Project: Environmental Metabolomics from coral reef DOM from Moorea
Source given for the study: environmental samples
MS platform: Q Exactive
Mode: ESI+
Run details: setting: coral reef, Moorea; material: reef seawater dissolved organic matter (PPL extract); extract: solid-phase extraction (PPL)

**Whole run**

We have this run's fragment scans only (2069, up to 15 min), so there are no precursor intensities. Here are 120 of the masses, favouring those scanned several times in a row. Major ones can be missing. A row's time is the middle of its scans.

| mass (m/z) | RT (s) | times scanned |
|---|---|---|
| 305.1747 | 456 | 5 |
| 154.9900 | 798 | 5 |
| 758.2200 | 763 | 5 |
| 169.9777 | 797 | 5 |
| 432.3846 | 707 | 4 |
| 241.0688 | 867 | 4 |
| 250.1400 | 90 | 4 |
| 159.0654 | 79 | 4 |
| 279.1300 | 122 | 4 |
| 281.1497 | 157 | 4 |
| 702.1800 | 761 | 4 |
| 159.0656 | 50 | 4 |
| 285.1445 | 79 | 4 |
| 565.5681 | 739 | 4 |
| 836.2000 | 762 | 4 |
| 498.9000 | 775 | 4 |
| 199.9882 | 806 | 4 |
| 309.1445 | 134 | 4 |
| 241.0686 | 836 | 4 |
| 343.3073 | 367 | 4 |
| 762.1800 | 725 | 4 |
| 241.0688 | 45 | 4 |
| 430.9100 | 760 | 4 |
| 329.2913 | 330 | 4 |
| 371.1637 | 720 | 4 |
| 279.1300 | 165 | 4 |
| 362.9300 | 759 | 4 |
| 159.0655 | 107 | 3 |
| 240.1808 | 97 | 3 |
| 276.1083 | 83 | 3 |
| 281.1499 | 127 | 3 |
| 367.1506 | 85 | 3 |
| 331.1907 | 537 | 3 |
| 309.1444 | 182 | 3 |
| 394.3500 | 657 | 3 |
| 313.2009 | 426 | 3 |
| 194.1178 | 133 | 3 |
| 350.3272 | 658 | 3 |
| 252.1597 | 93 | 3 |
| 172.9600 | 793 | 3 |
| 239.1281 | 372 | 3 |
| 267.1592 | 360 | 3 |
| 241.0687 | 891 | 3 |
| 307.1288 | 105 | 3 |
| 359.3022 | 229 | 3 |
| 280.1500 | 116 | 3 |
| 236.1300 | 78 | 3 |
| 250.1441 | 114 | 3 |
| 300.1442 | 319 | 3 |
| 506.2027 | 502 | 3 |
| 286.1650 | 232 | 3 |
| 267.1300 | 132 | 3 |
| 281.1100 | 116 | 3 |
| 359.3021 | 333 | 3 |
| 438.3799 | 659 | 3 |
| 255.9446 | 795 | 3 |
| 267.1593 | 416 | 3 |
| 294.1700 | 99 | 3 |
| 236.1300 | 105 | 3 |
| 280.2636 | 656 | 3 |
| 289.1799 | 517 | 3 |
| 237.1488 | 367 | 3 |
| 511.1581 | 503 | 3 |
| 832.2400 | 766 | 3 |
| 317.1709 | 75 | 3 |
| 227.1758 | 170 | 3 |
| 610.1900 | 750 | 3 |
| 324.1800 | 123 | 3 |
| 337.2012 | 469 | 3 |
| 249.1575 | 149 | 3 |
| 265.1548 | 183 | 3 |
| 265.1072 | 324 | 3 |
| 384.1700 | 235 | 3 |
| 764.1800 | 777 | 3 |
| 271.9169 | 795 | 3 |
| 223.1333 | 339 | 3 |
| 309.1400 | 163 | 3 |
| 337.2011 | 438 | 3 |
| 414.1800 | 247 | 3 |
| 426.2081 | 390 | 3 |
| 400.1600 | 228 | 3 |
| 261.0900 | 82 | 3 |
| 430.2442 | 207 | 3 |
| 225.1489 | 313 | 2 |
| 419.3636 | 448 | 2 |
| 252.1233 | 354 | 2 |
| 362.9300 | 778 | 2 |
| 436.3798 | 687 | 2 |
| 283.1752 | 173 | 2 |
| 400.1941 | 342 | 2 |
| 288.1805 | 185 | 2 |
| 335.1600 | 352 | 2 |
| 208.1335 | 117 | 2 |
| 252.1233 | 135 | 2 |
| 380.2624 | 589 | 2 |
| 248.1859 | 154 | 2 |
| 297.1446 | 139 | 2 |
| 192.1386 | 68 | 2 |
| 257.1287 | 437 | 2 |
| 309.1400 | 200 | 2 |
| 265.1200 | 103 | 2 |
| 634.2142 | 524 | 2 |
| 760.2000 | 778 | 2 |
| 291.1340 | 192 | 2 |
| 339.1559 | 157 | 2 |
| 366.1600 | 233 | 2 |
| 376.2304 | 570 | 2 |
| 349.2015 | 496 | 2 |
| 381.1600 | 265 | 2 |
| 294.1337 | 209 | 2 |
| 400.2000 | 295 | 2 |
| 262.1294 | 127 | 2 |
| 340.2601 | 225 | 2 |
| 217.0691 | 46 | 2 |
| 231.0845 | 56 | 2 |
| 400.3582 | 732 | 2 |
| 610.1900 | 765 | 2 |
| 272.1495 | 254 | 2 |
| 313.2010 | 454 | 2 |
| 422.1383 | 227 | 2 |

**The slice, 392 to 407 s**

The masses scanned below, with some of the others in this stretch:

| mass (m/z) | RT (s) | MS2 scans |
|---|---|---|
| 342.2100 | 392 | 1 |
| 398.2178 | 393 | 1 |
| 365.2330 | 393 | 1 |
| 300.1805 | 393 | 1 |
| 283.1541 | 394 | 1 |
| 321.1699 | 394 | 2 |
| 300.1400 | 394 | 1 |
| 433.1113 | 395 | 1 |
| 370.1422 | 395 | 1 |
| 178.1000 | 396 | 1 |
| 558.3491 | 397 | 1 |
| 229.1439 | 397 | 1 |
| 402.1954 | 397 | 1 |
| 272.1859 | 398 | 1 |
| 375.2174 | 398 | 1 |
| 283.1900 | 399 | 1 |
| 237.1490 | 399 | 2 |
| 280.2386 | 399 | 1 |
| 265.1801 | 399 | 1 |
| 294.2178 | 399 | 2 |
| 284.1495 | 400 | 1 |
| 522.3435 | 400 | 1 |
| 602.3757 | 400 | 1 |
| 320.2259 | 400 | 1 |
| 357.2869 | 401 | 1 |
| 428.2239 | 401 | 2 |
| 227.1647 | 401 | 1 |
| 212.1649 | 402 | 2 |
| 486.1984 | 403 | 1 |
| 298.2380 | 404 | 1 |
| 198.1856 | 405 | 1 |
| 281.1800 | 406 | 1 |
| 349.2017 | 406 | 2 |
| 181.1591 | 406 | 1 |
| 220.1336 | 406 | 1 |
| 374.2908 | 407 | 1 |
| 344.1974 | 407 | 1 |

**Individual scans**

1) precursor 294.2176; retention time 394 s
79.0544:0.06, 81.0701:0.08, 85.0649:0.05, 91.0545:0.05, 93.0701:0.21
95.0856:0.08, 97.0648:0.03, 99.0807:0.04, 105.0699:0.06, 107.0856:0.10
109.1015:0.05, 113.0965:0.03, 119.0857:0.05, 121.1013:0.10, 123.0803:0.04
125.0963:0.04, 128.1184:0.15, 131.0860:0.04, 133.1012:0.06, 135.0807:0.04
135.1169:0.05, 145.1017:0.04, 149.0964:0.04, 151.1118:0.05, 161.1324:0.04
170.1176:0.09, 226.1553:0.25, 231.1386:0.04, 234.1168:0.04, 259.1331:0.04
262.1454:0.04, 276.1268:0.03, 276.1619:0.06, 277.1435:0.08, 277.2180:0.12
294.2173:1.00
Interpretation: Mass differences fit C5H8 to 226.1553. Fragments with one fitting formula: 170.1176 C9H16NO2+, 161.1324 C12H17+, 151.1118 C10H15O+, 149.0964 C10H13O+, 145.1017 C11H13+, 135.1169 C10H15+, 135.0807 C9H11O+, 133.1012 C10H13+, 131.0860 C10H11+, 128.1184 C6H14N3+, 125.0963 C8H13O+, 123.0803 C8H11O+, 121.1013 C9H13+, 119.0857 C9H11+, 113.0965 C7H13O+, 109.1015 C8H13+, 107.0856 C8H11+, 105.0699 C8H9+, 99.0807 C6H11O+, 97.0648 C6H9O+, 95.0856 C7H11+, 93.0701 C7H9+, 91.0545 C7H7+, 85.0649 C5H9O+, 81.0701 C6H9+, 79.0544 C6H7+. Tentative formulas, best first: C16H28N3O2+ 0.18. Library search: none.

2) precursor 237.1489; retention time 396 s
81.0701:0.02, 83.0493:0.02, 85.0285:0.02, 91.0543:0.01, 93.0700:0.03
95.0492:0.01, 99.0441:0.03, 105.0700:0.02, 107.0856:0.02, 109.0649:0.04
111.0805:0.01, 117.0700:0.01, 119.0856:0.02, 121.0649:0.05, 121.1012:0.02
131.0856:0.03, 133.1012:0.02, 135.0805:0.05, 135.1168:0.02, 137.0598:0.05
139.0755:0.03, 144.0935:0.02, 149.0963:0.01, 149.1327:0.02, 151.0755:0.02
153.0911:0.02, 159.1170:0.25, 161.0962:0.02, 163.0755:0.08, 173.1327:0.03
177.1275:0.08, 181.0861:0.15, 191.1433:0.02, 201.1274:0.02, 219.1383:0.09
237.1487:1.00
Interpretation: Ion formula C14H21O3+; adduct and structure open.
Assigned peaks: 81.0701 C6H9+; 83.0493 C5H7O+; 85.0285 C4H5O2+; 91.0543 C7H7+; 93.0700 C7H9+; 95.0492 C6H7O+; 99.0441 C5H7O2+; 105.0700 C8H9+; 107.0856 C8H11+; 109.0649 C7H9O+; 111.0805 C7H11O+; 117.0700 C9H9+; 119.0856 C9H11+; 121.0649 C8H9O+; 121.1012 C9H13+; 131.0856 C10H11+; 133.1012 C10H13+; 135.0805 C9H11O+; 135.1168 C10H15+; 137.0598 C8H9O2+; 139.0755 C8H11O2+; 149.0963 C10H13O+; 149.1327 C11H17+; 151.0755 C9H11O2+; 153.0911 C9H13O2+; 159.1170 C12H15+; 161.0962 C11H13O+; 163.0755 C10H11O2+; 173.1327 C13H17+; 177.1275 C12H17O+; 181.0861 C10H13O3+; 191.1433 C13H19O+; 201.1274 C14H17O+; 219.1383 C14H19O2+; 237.1487 C14H21O3+ precursor

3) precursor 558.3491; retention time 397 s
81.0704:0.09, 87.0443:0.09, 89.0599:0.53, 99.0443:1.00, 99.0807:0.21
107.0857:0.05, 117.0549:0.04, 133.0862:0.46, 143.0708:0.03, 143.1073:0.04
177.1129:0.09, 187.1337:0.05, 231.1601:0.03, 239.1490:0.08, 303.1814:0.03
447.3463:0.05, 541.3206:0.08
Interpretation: Likely formula C25H48O12 ([M+NH4]+, ion C25H52NO12+).
Assigned peaks: 81.0704 C6H9+; 87.0443 C4H7O2+; 89.0599 C4H9O2+; 99.0443 C5H7O2+; 99.0807 C6H11O+; 107.0857 C8H11+; 117.0549 C5H9O3+; 133.0862 C6H13O3+; 143.1073 C8H15O2+; 177.1129 C8H17O4+; 187.1337 C10H19O3+; 239.1490 C10H23O6+

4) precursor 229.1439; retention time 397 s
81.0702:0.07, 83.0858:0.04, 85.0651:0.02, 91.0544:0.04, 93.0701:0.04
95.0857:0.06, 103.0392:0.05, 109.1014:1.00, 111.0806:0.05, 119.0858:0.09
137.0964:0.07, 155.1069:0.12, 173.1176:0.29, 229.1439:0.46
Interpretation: Likely formula C12H20O4 ([M+H]+, ion C12H21O4+).
Assigned peaks: 81.0702 C6H9+; 83.0858 C6H11+; 95.0857 C7H11+; 103.0392 C4H7O3+; 109.1014 C8H13+; 111.0806 C7H11O+; 119.0858 C9H11+; 137.0964 C9H13O+; 155.1069 C9H15O2+; 173.1176 C9H17O3+; 229.1439 C12H21O4+ precursor

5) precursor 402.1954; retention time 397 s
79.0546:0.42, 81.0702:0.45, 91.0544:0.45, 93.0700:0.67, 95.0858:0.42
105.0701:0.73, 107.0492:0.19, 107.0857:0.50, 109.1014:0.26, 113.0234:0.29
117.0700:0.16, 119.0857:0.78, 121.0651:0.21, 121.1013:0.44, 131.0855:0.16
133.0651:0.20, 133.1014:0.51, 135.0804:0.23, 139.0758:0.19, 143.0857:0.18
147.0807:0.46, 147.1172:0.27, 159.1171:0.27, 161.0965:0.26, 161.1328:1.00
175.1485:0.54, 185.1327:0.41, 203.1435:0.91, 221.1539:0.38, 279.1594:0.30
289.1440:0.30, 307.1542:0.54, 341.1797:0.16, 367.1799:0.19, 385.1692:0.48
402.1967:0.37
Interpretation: Mass differences fit NH3 to 385.1692. Tentative formulas, best first: C19H32NO6S+ 0.86. Under C19H32NO6S+: fragments: 385.1692 C19H29O6S+, 307.1542 C17H23O5+, 289.1440 C17H21O4+, 279.1594 C16H23O4+, 221.1539 C14H21O2+, 203.1435 C14H19O+, 185.1327 C14H17+, 175.1485 C13H19+, 161.1328 C12H17+, 161.0965 C11H13O+, 159.1171 C12H15+, 147.1172 C11H15+, 147.0807 C10H11O+, 143.0857 C11H11+, 139.0758 C8H11O2+, 135.0804 C9H11O+, 133.1014 C10H13+, 133.0651 C9H9O+, 131.0855 C10H11+, 121.1013 C9H13+, 121.0651 C8H9O+, 119.0857 C9H11+, 117.0700 C9H9+, 113.0234 C5H5O3+, 109.1014 C8H13+, 107.0857 C8H11+, 107.0492 C7H7O+, 105.0701 C8H9+, 95.0858 C7H11+, 93.0700 C7H9+, 91.0544 C7H7+, 81.0702 C6H9+, 79.0546 C6H7+. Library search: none.

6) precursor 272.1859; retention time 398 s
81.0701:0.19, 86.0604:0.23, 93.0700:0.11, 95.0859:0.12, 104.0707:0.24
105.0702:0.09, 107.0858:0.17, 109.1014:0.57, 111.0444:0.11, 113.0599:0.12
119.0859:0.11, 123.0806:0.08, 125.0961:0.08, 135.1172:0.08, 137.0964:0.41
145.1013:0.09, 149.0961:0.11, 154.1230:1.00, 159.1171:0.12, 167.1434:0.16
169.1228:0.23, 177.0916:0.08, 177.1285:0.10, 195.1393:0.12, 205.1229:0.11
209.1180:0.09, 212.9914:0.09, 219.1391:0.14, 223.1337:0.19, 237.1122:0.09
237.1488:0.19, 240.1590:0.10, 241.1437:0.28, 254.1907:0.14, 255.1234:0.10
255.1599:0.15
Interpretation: Ion formula C14H26NO4+; adduct and structure open.
Assigned peaks: 81.0701 C6H9+; 93.0700 C7H9+; 95.0859 C7H11+; 105.0702 C8H9+; 107.0858 C8H11+; 109.1014 C8H13+; 111.0444 C6H7O2+; 113.0599 C6H9O2+; 119.0859 C9H11+; 123.0806 C8H11O+; 125.0961 C8H13O+; 135.1172 C10H15+; 137.0964 C9H13O+; 145.1013 C11H13+; 149.0961 C10H13O+; 154.1230 C9H16NO+; 159.1171 C12H15+; 167.1434 C11H19O+; 169.1228 C10H17O2+; 177.0916 C11H13O2+; 177.1285 C12H17O+; 205.1229 C13H17O2+; 209.1180 C12H17O3+; 219.1391 C14H19O2+; 223.1337 C13H19O3+; 237.1488 C14H21O3+; 240.1590 C13H22NO3+; 241.1437 C13H21O4+; 255.1599 C14H23O4+

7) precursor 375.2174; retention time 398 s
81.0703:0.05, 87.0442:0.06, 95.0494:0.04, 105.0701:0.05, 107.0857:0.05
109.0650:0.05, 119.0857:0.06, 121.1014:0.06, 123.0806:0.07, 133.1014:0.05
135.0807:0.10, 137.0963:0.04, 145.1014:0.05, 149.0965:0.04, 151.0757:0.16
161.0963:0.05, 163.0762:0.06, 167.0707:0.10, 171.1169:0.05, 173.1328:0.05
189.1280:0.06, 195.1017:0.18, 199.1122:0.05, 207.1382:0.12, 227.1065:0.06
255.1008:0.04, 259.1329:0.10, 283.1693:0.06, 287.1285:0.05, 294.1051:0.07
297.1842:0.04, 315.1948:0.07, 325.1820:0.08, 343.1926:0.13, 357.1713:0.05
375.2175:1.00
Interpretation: Ion formula C22H31O5+; adduct and structure open. Class: Prenol lipids.
Assigned peaks: 81.0703 C6H9+; 87.0442 C4H7O2+; 95.0494 C6H7O+; 105.0701 C8H9+; 107.0857 C8H11+; 109.0650 C7H9O+; 119.0857 C9H11+; 121.1014 C9H13+; 123.0806 C8H11O+; 133.1014 C10H13+; 135.0807 C9H11O+; 137.0963 C9H13O+; 145.1014 C11H13+; 149.0965 C10H13O+; 151.0757 C9H11O2+; 161.0963 C11H13O+; 163.0762 C10H11O2+; 167.0707 C9H11O3+; 171.1169 C13H15+; 173.1328 C13H17+; 189.1280 C13H17O+; 195.1017 C11H15O3+; 199.1122 C14H15O+; 207.1382 C13H19O2+; 227.1065 C15H15O2+; 259.1329 C16H19O3+; 283.1693 C19H23O2+; 287.1285 C17H19O4+; 375.2175 C22H31O5+ precursor
Candidates, with the chance of each: 0.19 COC1=CC(C)C2CC3OC(=O)CC4C(C)=C(OC)CC(C2(C)C1=O)C34C as [M+H]+; 0.13 Nigakilactone B, COC1=CC(C)C2CC3OC(=O)CC4C(C)C(OC)C(O)C(C2(C)C1=O)C34C as [M+H-H2O]+; 0.68 something else

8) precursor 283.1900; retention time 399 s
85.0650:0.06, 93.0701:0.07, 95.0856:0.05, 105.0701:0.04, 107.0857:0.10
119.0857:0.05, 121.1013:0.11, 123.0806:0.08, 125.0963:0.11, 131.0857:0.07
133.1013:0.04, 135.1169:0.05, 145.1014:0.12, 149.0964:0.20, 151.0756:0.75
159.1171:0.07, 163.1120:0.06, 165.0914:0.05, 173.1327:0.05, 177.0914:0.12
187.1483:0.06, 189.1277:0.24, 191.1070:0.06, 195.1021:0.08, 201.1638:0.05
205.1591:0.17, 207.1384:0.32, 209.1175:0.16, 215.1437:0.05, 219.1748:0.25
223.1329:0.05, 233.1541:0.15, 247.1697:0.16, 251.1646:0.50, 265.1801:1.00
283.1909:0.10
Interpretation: Likely formula C16H26O4 ([M+H]+, ion C16H27O4+).
Assigned peaks: 85.0650 C5H9O+; 93.0701 C7H9+; 95.0856 C7H11+; 105.0701 C8H9+; 107.0857 C8H11+; 119.0857 C9H11+; 121.1013 C9H13+; 123.0806 C8H11O+; 125.0963 C8H13O+; 131.0857 C10H11+; 133.1013 C10H13+; 135.1169 C10H15+; 145.1014 C11H13+; 149.0964 C10H13O+; 151.0756 C9H11O2+; 163.1120 C11H15O+; 165.0914 C10H13O2+; 173.1327 C13H17+; 187.1483 C14H19+; 189.1277 C13H17O+; 195.1021 C11H15O3+; 201.1638 C15H21+; 205.1591 C14H21O+; 207.1384 C13H19O2+; 209.1175 C12H17O3+; 215.1437 C15H19O+; 219.1748 C15H23O+; 223.1329 C13H19O3+; 233.1541 C15H21O2+; 247.1697 C16H23O2+; 251.1646 C15H23O3+; 265.1801 C16H25O3+; 283.1909 C16H27O4+ precursor

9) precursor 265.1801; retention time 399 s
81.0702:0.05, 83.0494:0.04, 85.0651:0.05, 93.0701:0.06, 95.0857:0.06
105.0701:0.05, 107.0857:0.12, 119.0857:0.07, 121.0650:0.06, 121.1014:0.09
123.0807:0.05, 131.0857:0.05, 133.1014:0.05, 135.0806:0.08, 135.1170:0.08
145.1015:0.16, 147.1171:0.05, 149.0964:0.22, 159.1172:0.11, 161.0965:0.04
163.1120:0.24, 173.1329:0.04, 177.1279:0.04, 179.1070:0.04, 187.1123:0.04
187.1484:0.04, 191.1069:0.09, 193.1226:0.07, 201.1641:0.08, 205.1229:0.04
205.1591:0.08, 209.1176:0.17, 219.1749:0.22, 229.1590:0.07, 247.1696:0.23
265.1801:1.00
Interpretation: Elutes with scan 8, and the two masses fit one molecule, C16H26O4, as [M+H]+ there and [M+H-H2O]+ here. That would make the ion C16H25O3+.
Assigned peaks: 81.0702 C6H9+; 83.0494 C5H7O+; 85.0651 C5H9O+; 93.0701 C7H9+; 95.0857 C7H11+; 105.0701 C8H9+; 107.0857 C8H11+; 119.0857 C9H11+; 121.0650 C8H9O+; 121.1014 C9H13+; 123.0807 C8H11O+; 131.0857 C10H11+; 133.1014 C10H13+; 135.0806 C9H11O+; 135.1170 C10H15+; 145.1015 C11H13+; 147.1171 C11H15+; 149.0964 C10H13O+; 159.1172 C12H15+; 161.0965 C11H13O+; 163.1120 C11H15O+; 173.1329 C13H17+; 177.1279 C12H17O+; 179.1070 C11H15O2+; 187.1123 C13H15O+; 187.1484 C14H19+; 191.1069 C12H15O2+; 193.1226 C12H17O2+; 201.1641 C15H21+; 205.1229 C13H17O2+; 205.1591 C14H21O+; 209.1176 C12H17O3+; 219.1749 C15H23O+; 229.1590 C16H21O+; 247.1696 C16H23O2+; 265.1801 C16H25O3+ precursor

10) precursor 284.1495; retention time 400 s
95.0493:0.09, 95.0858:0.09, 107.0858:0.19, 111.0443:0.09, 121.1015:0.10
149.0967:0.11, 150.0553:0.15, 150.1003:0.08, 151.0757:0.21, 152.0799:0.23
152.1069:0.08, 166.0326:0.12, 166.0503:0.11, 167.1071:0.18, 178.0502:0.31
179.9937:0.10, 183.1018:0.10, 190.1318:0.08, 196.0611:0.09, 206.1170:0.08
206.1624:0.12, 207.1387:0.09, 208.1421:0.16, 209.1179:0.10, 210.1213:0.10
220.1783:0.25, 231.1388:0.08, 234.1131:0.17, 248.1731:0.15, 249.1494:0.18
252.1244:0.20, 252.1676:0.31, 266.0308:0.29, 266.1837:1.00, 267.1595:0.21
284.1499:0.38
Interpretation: Ion formula C14H22NO5+; adduct and structure open. This scan alone may not settle the call. Much of the strong signal is not assigned to this ion.

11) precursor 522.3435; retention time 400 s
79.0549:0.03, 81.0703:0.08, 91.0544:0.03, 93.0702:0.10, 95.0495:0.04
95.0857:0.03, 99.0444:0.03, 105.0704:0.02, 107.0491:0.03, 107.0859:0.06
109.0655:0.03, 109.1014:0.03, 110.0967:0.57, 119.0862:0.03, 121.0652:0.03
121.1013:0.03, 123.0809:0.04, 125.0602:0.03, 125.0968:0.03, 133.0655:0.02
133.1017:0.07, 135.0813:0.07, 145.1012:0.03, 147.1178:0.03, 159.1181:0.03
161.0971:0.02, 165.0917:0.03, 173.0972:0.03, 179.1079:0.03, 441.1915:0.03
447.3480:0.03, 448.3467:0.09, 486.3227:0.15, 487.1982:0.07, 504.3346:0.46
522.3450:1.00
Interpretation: Likely formula C29H47NO7 ([M+H]+, ion C29H48NO7+).
Assigned peaks: 79.0549 C6H7+; 81.0703 C6H9+; 91.0544 C7H7+; 93.0702 C7H9+; 95.0495 C6H7O+; 95.0857 C7H11+; 99.0444 C5H7O2+; 105.0704 C8H9+; 107.0491 C7H7O+; 107.0859 C8H11+; 109.0655 C7H9O+; 109.1014 C8H13+; 110.0967 C7H12N+; 119.0862 C9H11+; 121.0652 C8H9O+; 121.1013 C9H13+; 123.0809 C8H11O+; 125.0602 C7H9O2+; 125.0968 C8H13O+; 133.0655 C9H9O+; 133.1017 C10H13+; 135.0813 C9H11O+; 145.1012 C11H13+; 147.1178 C11H15+; 161.0971 C11H13O+; 165.0917 C10H13O2+; 173.0972 C12H13O+; 179.1079 C11H15O2+; 447.3480 C28H47O4+; 486.3227 C29H44NO5+; 522.3450 C29H48NO7+ precursor

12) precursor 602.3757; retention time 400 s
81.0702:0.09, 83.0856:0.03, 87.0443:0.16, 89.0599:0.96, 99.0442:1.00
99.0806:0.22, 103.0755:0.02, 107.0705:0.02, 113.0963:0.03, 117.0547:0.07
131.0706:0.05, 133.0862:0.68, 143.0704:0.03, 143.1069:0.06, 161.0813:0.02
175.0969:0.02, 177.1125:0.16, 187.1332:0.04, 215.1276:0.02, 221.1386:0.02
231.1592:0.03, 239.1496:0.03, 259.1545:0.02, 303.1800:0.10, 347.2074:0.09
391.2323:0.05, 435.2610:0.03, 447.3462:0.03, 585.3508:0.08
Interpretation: Likely formula C27H52O13 ([M+NH4]+, ion C27H56NO13+).
Assigned peaks: 81.0702 C6H9+; 87.0443 C4H7O2+; 89.0599 C4H9O2+; 99.0442 C5H7O2+; 99.0806 C6H11O+; 117.0547 C5H9O3+; 131.0706 C6H11O3+; 133.0862 C6H13O3+; 143.1069 C8H15O2+; 177.1125 C8H17O4+; 187.1332 C10H19O3+; 303.1800 C15H27O6+

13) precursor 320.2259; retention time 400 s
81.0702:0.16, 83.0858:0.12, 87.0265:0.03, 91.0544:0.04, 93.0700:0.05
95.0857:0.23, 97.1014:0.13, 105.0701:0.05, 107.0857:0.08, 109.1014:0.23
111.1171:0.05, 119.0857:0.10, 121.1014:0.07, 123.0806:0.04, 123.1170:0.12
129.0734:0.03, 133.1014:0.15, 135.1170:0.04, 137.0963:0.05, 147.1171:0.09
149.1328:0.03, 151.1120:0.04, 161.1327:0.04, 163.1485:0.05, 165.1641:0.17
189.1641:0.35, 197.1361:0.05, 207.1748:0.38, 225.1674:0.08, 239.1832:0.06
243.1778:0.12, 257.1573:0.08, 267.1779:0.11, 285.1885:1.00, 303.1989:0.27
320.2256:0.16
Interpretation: Likely formula C16H30O3S ([M+NH4]+, ion C16H34NO3S+).
Assigned peaks: 81.0702 C6H9+; 83.0858 C6H11+; 91.0544 C7H7+; 93.0700 C7H9+; 95.0857 C7H11+; 97.1014 C7H13+; 105.0701 C8H9+; 107.0857 C8H11+; 109.1014 C8H13+; 111.1171 C8H15+; 119.0857 C9H11+; 121.1014 C9H13+; 123.1170 C9H15+; 133.1014 C10H13+; 137.0963 C9H13O+; 147.1171 C11H15+; 163.1485 C12H19+; 165.1641 C12H21+; 189.1641 C14H21+; 207.1748 C14H23O+; 225.1674 C14H25S+; 239.1832 C15H27S+; 243.1778 C14H27OS+; 257.1573 C14H25O2S+; 267.1779 C16H27OS+; 285.1885 C16H29O2S+; 303.1989 C16H31O3S+; 320.2256 C16H34NO3S+ precursor

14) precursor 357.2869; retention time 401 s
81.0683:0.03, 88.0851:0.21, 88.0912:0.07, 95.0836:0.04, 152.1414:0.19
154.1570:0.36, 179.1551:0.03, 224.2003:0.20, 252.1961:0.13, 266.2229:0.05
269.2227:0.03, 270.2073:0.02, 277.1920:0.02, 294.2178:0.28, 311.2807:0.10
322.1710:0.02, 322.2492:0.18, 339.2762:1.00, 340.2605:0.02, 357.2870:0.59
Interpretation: Ion formula probably C18H37N4O3+.
Assigned peaks: 224.2003 C14H26NO+; 252.1961 C15H26NO2+; 266.2229 C15H28N3O+; 294.2178 C16H28N3O2+; 311.2807 C17H35N4O+; 322.2492 C18H32N3O2+; 339.2762 C18H35N4O2+; 357.2870 C18H37N4O3+ precursor

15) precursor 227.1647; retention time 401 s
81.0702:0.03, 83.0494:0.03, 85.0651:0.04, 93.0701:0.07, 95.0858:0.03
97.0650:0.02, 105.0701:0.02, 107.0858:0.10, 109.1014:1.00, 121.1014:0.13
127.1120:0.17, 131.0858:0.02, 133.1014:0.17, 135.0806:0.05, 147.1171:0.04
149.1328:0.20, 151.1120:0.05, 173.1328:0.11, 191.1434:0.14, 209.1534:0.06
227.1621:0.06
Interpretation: Likely formula C13H22O3 ([M+H]+, ion C13H23O3+).
Assigned peaks: 85.0651 C5H9O+; 93.0701 C7H9+; 107.0858 C8H11+; 109.1014 C8H13+; 121.1014 C9H13+; 127.1120 C8H15O+; 133.1014 C10H13+; 149.1328 C11H17+; 151.1120 C10H15O+; 173.1328 C13H17+; 191.1434 C13H19O+; 209.1534 C13H21O2+; 227.1621 C13H23O3+ precursor

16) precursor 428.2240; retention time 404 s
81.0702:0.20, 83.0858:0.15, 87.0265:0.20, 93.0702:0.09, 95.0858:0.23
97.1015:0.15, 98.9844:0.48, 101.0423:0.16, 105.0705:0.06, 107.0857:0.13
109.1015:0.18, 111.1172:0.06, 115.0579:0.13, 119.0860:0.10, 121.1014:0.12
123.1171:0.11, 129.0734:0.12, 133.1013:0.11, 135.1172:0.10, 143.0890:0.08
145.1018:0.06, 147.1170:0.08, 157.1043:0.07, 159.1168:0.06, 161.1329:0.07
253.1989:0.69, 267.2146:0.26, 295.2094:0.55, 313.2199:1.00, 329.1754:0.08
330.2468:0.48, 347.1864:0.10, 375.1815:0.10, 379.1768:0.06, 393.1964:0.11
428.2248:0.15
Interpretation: Mass differences fit H3PO4 to 330.2468. Fragments with one fitting formula: 161.1329 C12H17+, 159.1168 C12H15+, 147.1170 C11H15+, 145.1018 C11H13+, 135.1172 C10H15+, 133.1013 C10H13+, 123.1171 C9H15+, 121.1014 C9H13+, 119.0860 C9H11+, 111.1172 C8H15+, 109.1015 C8H13+, 107.0857 C8H11+, 105.0705 C8H9+, 97.1015 C7H13+, 95.0858 C7H11+, 93.0702 C7H9+, 83.0858 C6H11+, 81.0702 C6H9+. Formula: undetermined. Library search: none.

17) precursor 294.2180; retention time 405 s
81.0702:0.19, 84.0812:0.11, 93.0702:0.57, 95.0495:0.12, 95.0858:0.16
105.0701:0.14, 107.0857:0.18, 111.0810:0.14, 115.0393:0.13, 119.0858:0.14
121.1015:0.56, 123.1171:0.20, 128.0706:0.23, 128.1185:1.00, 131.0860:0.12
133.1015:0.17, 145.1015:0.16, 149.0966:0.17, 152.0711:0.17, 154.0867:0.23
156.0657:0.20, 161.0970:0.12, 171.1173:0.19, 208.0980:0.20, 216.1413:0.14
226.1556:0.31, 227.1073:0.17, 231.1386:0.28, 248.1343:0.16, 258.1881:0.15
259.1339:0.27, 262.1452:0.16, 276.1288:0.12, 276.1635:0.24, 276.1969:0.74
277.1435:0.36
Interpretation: Mass differences fit C5H8 to 226.1556. Fragments with one fitting formula: 171.1173 C13H15+, 154.0867 C8H12NO2+, 152.0711 C8H10NO2+, 149.0966 C10H13O+, 145.1015 C11H13+, 133.1015 C10H13+, 131.0860 C10H11+, 128.1185 C6H14N3+, 128.0706 C6H10NO2+, 123.1171 C9H15+, 121.1015 C9H13+, 119.0858 C9H11+, 111.0810 C7H11O+, 107.0857 C8H11+, 105.0701 C8H9+, 95.0858 C7H11+, 95.0495 C6H7O+, 93.0702 C7H9+, 84.0812 C5H10N+, 81.0702 C6H9+. Formula: undetermined. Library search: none.

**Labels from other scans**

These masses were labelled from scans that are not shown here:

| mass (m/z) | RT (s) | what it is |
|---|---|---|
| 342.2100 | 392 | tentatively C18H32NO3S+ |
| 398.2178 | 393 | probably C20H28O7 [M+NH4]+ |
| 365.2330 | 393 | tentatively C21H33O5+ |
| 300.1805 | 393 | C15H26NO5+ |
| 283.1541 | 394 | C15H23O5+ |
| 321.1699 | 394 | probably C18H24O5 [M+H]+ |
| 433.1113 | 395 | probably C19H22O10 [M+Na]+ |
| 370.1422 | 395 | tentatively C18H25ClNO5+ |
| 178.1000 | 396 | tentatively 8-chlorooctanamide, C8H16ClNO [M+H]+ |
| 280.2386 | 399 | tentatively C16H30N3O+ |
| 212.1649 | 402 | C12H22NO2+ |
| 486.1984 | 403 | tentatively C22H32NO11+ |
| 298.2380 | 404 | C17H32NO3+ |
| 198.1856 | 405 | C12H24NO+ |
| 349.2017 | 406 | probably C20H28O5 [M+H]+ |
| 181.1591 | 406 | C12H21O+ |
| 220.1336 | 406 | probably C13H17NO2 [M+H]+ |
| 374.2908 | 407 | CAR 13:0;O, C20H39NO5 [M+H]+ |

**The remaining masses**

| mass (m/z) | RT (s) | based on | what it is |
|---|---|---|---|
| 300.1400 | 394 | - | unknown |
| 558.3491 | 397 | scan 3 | probably C25H48O12 [M+NH4]+, in a PEG-type series, so probably a contaminant |
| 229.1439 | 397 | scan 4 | probably C12H20O4 [M+H]+ |
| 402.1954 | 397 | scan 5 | unknown |
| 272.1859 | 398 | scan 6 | C14H26NO4+ |
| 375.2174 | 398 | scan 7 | C22H31O5+ |
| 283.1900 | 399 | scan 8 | probably C16H26O4 [M+H]+ |
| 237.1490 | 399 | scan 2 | C14H21O3+ |
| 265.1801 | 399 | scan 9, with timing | probably [M+H-H2O]+ of the molecule that gives 283.1900 (C16H26O4) |
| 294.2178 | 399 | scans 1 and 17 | unknown |
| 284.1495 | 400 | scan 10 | probably C14H22NO5+ (the spectrum may be mixed) |
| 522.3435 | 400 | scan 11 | probably C29H47NO7 [M+H]+ |
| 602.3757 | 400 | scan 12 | probably C27H52O13 [M+NH4]+, in a PEG-type series, so probably a contaminant |
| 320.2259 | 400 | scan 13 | probably C16H30O3S [M+NH4]+ |
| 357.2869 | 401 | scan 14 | tentatively C18H37N4O3+ |
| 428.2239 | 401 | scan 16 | unknown |
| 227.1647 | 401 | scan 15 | probably C13H22O3 [M+H]+ |
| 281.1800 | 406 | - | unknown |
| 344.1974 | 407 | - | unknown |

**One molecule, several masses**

- At 399 s, 2 masses probably come from one molecule, C16H26O4: 283.1900 [M+H]+ and 265.1801 [M+H-H2O]+.